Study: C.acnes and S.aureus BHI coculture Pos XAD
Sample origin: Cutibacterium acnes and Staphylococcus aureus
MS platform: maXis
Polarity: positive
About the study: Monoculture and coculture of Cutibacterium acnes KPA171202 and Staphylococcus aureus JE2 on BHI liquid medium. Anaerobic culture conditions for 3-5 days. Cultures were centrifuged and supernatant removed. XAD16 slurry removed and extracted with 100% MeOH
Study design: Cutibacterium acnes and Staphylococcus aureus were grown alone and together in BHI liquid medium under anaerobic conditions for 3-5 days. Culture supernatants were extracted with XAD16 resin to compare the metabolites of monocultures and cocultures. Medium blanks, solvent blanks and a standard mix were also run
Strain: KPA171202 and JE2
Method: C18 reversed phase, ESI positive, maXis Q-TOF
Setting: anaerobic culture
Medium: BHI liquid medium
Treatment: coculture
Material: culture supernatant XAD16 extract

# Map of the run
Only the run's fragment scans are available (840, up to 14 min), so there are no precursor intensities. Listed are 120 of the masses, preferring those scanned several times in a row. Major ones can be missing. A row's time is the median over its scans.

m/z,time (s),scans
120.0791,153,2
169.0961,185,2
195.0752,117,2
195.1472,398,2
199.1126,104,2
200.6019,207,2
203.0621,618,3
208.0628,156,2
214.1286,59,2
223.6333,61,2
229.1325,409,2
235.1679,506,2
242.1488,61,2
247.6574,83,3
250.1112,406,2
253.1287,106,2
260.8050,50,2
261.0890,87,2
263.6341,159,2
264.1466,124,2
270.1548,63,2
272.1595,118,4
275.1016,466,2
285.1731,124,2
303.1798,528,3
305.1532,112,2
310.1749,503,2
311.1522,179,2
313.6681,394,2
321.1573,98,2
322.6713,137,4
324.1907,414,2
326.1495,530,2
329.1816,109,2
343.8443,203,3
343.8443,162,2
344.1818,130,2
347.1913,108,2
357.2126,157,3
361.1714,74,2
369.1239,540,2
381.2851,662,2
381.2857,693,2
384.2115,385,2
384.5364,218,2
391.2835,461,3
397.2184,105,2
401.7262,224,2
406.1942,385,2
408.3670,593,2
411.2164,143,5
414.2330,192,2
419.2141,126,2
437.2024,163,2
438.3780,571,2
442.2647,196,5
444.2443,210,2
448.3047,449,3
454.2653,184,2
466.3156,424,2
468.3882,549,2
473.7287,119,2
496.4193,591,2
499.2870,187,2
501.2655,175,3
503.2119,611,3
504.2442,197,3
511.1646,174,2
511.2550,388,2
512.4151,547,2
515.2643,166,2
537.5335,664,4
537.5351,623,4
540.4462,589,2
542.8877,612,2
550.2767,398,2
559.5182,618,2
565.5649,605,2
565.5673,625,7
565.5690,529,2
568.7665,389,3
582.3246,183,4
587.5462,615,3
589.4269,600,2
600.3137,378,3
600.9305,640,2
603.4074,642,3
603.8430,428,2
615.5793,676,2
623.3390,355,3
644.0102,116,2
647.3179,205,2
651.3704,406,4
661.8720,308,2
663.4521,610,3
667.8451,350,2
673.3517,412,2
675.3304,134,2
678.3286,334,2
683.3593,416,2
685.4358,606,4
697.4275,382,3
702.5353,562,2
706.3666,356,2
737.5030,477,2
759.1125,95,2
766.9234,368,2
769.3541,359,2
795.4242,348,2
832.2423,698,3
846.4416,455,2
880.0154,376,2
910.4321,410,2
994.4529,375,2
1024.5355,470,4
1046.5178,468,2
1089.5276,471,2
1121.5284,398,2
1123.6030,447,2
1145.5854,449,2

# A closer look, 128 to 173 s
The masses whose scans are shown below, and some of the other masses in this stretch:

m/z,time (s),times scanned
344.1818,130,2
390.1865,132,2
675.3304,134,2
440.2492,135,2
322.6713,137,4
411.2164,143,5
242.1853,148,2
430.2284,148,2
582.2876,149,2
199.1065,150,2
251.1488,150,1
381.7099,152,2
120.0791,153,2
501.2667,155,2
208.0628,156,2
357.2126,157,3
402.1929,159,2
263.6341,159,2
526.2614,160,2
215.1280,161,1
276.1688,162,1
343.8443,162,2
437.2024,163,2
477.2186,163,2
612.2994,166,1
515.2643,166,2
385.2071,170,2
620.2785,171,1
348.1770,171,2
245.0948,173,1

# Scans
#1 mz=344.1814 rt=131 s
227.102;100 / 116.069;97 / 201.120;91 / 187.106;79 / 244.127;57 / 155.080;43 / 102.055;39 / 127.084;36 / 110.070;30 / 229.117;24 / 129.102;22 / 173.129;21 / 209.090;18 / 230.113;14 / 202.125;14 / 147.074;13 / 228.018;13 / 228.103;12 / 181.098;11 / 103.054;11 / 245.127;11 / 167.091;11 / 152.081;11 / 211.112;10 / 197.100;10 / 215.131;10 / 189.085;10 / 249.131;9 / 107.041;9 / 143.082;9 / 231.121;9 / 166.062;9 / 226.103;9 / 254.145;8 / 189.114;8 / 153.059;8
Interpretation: Best ion formula, uncertain: C15H26N3O6+.
Peak assignments: 102.055 = C4H8NO2+; 103.054 = C8H7+; 110.070 = C5H8N3+; 116.069 = C5H10NO2+; 129.102 = C6H13N2O+; 152.081 = C7H10N3O+; 155.080 = C7H11N2O2+; 167.091 = C6H15O5+; 187.106 = C8H15N2O3+; 189.085 = C7H13N2O4+; 197.100 = C7H17O6+; 209.090 = C10H13N2O3+; 226.103 = C6H16N3O6+; 227.102 = C10H15N2O4+; 229.117 = C10H17N2O4+; 231.121 = C11H19O5+; 244.127 = C10H18N3O4+; 245.127 = C14H17N2O2+; 249.131 = C11H21O6+ (loss of C4H5N3)

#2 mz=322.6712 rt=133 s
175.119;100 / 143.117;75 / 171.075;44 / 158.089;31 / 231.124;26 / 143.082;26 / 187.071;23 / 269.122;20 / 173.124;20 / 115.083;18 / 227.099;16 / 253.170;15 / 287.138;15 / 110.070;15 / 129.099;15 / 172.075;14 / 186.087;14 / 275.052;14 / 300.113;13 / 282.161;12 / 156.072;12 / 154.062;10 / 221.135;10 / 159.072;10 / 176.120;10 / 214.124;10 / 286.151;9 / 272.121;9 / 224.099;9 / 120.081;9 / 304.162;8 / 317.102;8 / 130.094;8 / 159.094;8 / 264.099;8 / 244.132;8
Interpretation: No formula scored well. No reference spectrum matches.

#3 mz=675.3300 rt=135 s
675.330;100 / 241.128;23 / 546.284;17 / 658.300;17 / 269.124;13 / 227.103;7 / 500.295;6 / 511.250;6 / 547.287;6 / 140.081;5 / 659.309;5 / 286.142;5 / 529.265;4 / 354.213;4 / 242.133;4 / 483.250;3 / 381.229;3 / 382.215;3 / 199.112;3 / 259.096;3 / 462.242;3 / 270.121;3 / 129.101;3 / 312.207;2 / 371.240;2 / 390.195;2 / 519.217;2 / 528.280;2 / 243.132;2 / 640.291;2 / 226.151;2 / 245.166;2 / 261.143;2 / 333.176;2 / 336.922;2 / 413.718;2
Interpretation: Ion C27H47N8O12+, likely [M+H]+ of C27H46N8O12; structure open.
Peak assignments: 129.101 = C6H13N2O+; 140.081 = C6H10N3O+; 199.112 = C14H15O+; 226.151 = C6H20N5O4+; 270.121 = C15H16N3O2+; 286.142 = C17H20NO3+; 519.217 = C22H35N2O12+; 529.265 = C20H41N4O12+; 546.284 = C22H40N7O9+; 640.291 = C27H42N7O11+ (loss of H2O + NH3); 658.300 = C27H44N7O12+ (loss of NH3); 659.309 = C27H45N7O12+•; 675.330 = precursor
Chance of each structure for C27H46N8O12 [M+H]+: CC(C)CC(NC(=O)C(CCC(=O)O)NC(=O)C(N)CCCN=C(N)N)C(=O)NC(CCC(=O)O)C(=O)NC(CCC(=O)O)C(=O)O 0.16; CCC(C)C(NC(=O)C(CCC(=O)O)NC(=O)C(N)CCCNC(=N)N)C(=O)NC(CCC(=O)O)C(=O)NC(CCC(=O)O)C(=O)O (in silico) 0.05; not listed 0.79

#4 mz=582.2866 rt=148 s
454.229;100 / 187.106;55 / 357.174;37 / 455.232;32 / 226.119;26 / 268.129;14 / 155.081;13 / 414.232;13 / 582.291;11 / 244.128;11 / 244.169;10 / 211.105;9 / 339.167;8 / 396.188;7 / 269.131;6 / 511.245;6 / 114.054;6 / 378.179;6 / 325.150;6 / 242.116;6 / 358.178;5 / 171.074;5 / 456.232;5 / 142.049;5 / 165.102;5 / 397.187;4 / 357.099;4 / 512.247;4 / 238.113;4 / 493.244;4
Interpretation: Ion C25H40N7O9+, likely [M+H]+ of C25H39N7O9; structure open.
Peak assignments: 114.054 = C5H8NO2+; 142.049 = C6H8NO3+; 155.081 = C7H11N2O2+; 165.102 = C9H13N2O+; 171.074 = C7H11N2O3+; 187.106 = C8H15N2O3+; 211.105 = C10H15N2O3+; 238.113 = C6H16N5O5+; 242.116 = C15H16NO2+; 244.169 = C16H22NO+; 339.167 = C20H23N2O3+; 357.174 = C15H25N4O6+; 378.179 = C22H24N3O3+; 396.188 = C22H26N3O4+; 414.232 = C18H32N5O6+; 511.245 = C22H35N6O8+ (loss of C3H5NO); 582.291 = precursor
Chance of each structure for C25H39N7O9 [M+H]+: CC(N)C(=O)NCC(=O)N1CCCC1C(=O)N1CC(O)CC1C(=O)NCC(=O)N1CCCC1C(=O)NC(C)C(=O)O (in silico) 0.16; not listed 0.84

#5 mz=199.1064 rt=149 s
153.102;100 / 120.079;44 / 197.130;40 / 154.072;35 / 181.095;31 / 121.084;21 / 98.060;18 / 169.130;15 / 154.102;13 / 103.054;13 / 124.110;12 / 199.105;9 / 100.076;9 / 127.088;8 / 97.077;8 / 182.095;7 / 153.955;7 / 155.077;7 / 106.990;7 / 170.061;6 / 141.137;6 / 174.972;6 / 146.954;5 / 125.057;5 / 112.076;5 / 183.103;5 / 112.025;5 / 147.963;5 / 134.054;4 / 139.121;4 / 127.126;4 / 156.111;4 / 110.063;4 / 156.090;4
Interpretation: Ion C9H15N2O3+, likely [M+H]+ of C9H14N2O3; structure open.
Peak assignments: 98.060 = C5H8NO+; 100.076 = C5H10NO+ (loss of C4H5NO2); 103.054 = C8H7+; 112.076 = C6H10NO+ (loss of C3H5NO2); 120.079 = C8H10N+ (loss of CH5NO3); 153.102 = C8H13N2O+ (loss of CH2O2); 154.072 = C7H10N2O2+•; 181.095 = C9H13N2O2+ (loss of H2O); 199.105 = precursor

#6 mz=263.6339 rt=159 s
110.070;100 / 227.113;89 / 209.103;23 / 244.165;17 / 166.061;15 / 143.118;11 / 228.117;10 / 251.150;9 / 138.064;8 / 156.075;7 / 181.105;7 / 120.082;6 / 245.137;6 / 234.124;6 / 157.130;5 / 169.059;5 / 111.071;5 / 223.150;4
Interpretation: No formula scored well. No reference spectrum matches.

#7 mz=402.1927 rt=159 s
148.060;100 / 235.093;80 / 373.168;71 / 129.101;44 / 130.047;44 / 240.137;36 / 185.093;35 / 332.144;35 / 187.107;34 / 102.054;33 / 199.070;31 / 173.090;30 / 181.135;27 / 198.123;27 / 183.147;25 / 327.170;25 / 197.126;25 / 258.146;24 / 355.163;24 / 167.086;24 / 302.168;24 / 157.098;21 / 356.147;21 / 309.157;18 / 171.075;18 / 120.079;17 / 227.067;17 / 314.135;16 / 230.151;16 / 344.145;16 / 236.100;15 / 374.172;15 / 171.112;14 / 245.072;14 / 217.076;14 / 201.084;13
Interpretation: Small ions: 173.090 C7H13N2O3+, 171.075 C7H11N2O3+, 102.054 C4H8NO2+. No formula scored well. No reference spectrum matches.

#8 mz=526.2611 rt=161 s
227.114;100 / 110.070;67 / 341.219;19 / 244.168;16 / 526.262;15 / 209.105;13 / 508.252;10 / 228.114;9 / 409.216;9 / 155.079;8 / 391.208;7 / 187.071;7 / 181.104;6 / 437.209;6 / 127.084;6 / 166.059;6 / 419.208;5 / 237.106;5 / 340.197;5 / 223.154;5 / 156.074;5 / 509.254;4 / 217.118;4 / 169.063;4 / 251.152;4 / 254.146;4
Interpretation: Tentatively CC(C)CC(NC(=O)CNC(=O)C(N)CCC(=O)O)C(=O)NC(Cc1cnc[nH]1)C(=O)NC(C)C(=O)O or a related isomer (C22H35N7O8, [M+H]+). Likely class: Polypeptides.
Peak assignments: 110.070 = C5H8N3+; 166.059 = C7H8N3O2+; 169.063 = C12H9O+; 209.105 = C14H13N2+; 217.118 = C10H13N6+; 223.154 = C11H19N4O+; 237.106 = C8H17N2O6+; 244.168 = C16H22NO+; 251.152 = C17H19N2+; 409.216 = C18H29N6O5+; 437.209 = C19H29N6O6+ (loss of C3H7NO2); 526.262 = precursor
Chance of each structure for C22H35N7O8 [M+H]+: CC(C)CC(NC(=O)CNC(=O)C(N)CCC(=O)O)C(=O)NC(Cc1cnc[nH]1)C(=O)NC(C)C(=O)O 0.24; CCC(C)C(NC(=O)CNC(=O)C(N)CCC(=O)O)C(=O)NC(Cc1cnc[nH]1)C(=O)NC(C)C(=O)O (in silico) 0.03; not listed 0.73

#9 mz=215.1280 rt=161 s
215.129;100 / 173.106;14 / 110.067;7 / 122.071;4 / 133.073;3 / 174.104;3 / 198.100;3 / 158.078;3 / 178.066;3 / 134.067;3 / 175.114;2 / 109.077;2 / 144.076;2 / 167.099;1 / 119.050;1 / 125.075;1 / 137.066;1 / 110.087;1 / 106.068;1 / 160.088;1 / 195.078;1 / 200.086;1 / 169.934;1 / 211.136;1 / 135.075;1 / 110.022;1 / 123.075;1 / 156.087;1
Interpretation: The ion is C12H15N4+. This scan alone may not settle the call.

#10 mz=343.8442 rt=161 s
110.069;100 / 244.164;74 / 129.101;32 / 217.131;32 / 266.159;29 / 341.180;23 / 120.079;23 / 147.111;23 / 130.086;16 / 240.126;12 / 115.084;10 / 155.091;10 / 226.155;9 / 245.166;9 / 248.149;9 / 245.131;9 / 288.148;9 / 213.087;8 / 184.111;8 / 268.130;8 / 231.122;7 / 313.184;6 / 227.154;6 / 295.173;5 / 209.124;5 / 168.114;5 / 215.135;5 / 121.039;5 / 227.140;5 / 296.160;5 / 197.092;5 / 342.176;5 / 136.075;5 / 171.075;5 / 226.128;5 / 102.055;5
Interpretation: Small ions: 130.086 C6H12NO2+, 120.079 C8H10N+. No formula scored well. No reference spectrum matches.

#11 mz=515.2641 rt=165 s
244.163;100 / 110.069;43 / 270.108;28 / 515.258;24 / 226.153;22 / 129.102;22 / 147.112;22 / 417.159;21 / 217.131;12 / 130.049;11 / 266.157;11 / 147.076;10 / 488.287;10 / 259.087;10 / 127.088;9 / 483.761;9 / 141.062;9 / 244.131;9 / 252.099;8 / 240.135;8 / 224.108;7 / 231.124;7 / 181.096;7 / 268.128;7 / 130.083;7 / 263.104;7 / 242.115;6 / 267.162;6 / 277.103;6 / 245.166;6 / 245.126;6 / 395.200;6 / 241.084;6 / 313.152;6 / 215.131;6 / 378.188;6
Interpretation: Small ions: 147.112 C6H15N2O2+, 130.049 C5H8NO3+, 129.102 C6H13N2O+. No formula scored well. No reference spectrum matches.

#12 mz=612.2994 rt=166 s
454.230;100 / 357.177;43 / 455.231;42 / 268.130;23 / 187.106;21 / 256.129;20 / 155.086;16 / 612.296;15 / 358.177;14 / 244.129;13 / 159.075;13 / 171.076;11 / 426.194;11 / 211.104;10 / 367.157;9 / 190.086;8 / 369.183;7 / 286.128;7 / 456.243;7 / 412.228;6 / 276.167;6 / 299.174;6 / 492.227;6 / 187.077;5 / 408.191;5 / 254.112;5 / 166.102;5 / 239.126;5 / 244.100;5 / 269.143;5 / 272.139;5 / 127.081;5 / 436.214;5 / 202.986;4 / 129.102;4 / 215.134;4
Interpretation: Best ion formula, uncertain: C26H42N7O10+.
Peak assignments: 129.102 = C6H13N2O+; 159.075 = C6H11N2O3+; 171.076 = C7H11N2O3+; 187.106 = C8H15N2O3+; 190.086 = C11H12NO2+; 269.143 = C8H21N4O6+; 299.174 = C18H23N2O2+; 369.183 = C14H29N2O9+; 426.194 = C18H28N5O7+; 456.243 = C20H34N5O7+; 492.227 = C19H34N5O10+; 612.296 = precursor

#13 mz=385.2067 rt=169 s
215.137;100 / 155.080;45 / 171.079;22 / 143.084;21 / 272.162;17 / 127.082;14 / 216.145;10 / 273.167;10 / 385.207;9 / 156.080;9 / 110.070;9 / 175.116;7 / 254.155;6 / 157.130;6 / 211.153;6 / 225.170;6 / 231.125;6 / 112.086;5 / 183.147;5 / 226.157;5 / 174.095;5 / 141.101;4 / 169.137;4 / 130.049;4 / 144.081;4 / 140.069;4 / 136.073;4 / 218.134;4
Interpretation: Best ion formula, uncertain: C17H29N4O6+.
Peak assignments: 110.070 = C5H8N3+; 112.086 = C5H10N3+; 130.049 = C5H8NO3+; 141.101 = C7H13N2O+; 155.080 = C7H11N2O2+; 156.080 = C11H10N+; 171.079 = C12H11O+; 183.147 = C10H19N2O+; 211.153 = C10H19N4O+; 215.137 = C10H19N2O3+; 225.170 = C11H21N4O+; 226.157 = C16H20N+; 273.167 = C14H25O5+; 385.207 = precursor

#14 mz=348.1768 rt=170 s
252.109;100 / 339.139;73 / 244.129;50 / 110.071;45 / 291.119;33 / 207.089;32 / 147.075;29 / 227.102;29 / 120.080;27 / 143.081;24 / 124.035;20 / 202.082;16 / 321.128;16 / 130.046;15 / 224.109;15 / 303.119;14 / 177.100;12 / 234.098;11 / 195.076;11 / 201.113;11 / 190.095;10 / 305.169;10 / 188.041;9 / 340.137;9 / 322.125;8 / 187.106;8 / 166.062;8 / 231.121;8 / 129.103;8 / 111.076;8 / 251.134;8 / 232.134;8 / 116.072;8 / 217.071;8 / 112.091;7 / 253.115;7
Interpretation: Precursor loses HNCO to 305.169, C2H7N to 303.119. Small ions: 147.075 C5H11N2O3+, 120.080 C8H10N+. No formula scored well. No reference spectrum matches.

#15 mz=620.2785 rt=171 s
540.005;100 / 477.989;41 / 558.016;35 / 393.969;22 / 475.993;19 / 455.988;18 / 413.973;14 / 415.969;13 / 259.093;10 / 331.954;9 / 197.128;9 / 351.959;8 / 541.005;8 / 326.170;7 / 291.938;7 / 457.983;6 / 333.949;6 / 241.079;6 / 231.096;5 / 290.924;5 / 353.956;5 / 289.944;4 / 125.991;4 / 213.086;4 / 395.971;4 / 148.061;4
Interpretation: The ion is C25H42N5O13+. This scan alone may not settle the call. Much of the strong signal is not assigned to this ion.

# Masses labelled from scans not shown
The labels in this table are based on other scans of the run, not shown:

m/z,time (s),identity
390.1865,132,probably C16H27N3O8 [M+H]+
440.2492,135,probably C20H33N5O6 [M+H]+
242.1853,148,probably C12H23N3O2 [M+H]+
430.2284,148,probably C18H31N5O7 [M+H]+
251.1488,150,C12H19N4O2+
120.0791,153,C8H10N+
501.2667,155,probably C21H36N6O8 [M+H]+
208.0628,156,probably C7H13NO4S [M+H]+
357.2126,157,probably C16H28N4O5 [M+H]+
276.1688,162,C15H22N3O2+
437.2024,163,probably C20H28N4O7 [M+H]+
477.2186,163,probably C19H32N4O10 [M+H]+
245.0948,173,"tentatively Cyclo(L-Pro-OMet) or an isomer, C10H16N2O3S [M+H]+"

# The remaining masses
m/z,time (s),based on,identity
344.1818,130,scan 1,tentatively C15H26N3O6+
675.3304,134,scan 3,probably C27H46N8O12 [M+H]+
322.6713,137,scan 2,not assigned
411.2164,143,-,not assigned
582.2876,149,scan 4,probably C25H39N7O9 [M+H]+
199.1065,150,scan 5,probably C9H14N2O3 [M+H]+
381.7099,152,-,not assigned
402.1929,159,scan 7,not assigned
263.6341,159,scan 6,not assigned
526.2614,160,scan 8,"tentatively CC(C)CC(NC(=O)CNC(=O)C(N)CCC(=O)O)C(=O)NC(Cc1cnc[nH]1)C(=O)NC(C)C(=O)O or an isomer, C22H35N7O8 [M+H]+"
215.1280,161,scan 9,probably C12H15N4+
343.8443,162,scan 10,not assigned
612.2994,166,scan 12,tentatively C26H42N7O10+
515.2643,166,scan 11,not assigned
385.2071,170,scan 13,tentatively C17H29N4O6+
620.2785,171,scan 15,probably C25H42N5O13+ (the spectrum may be mixed)
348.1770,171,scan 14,not assigned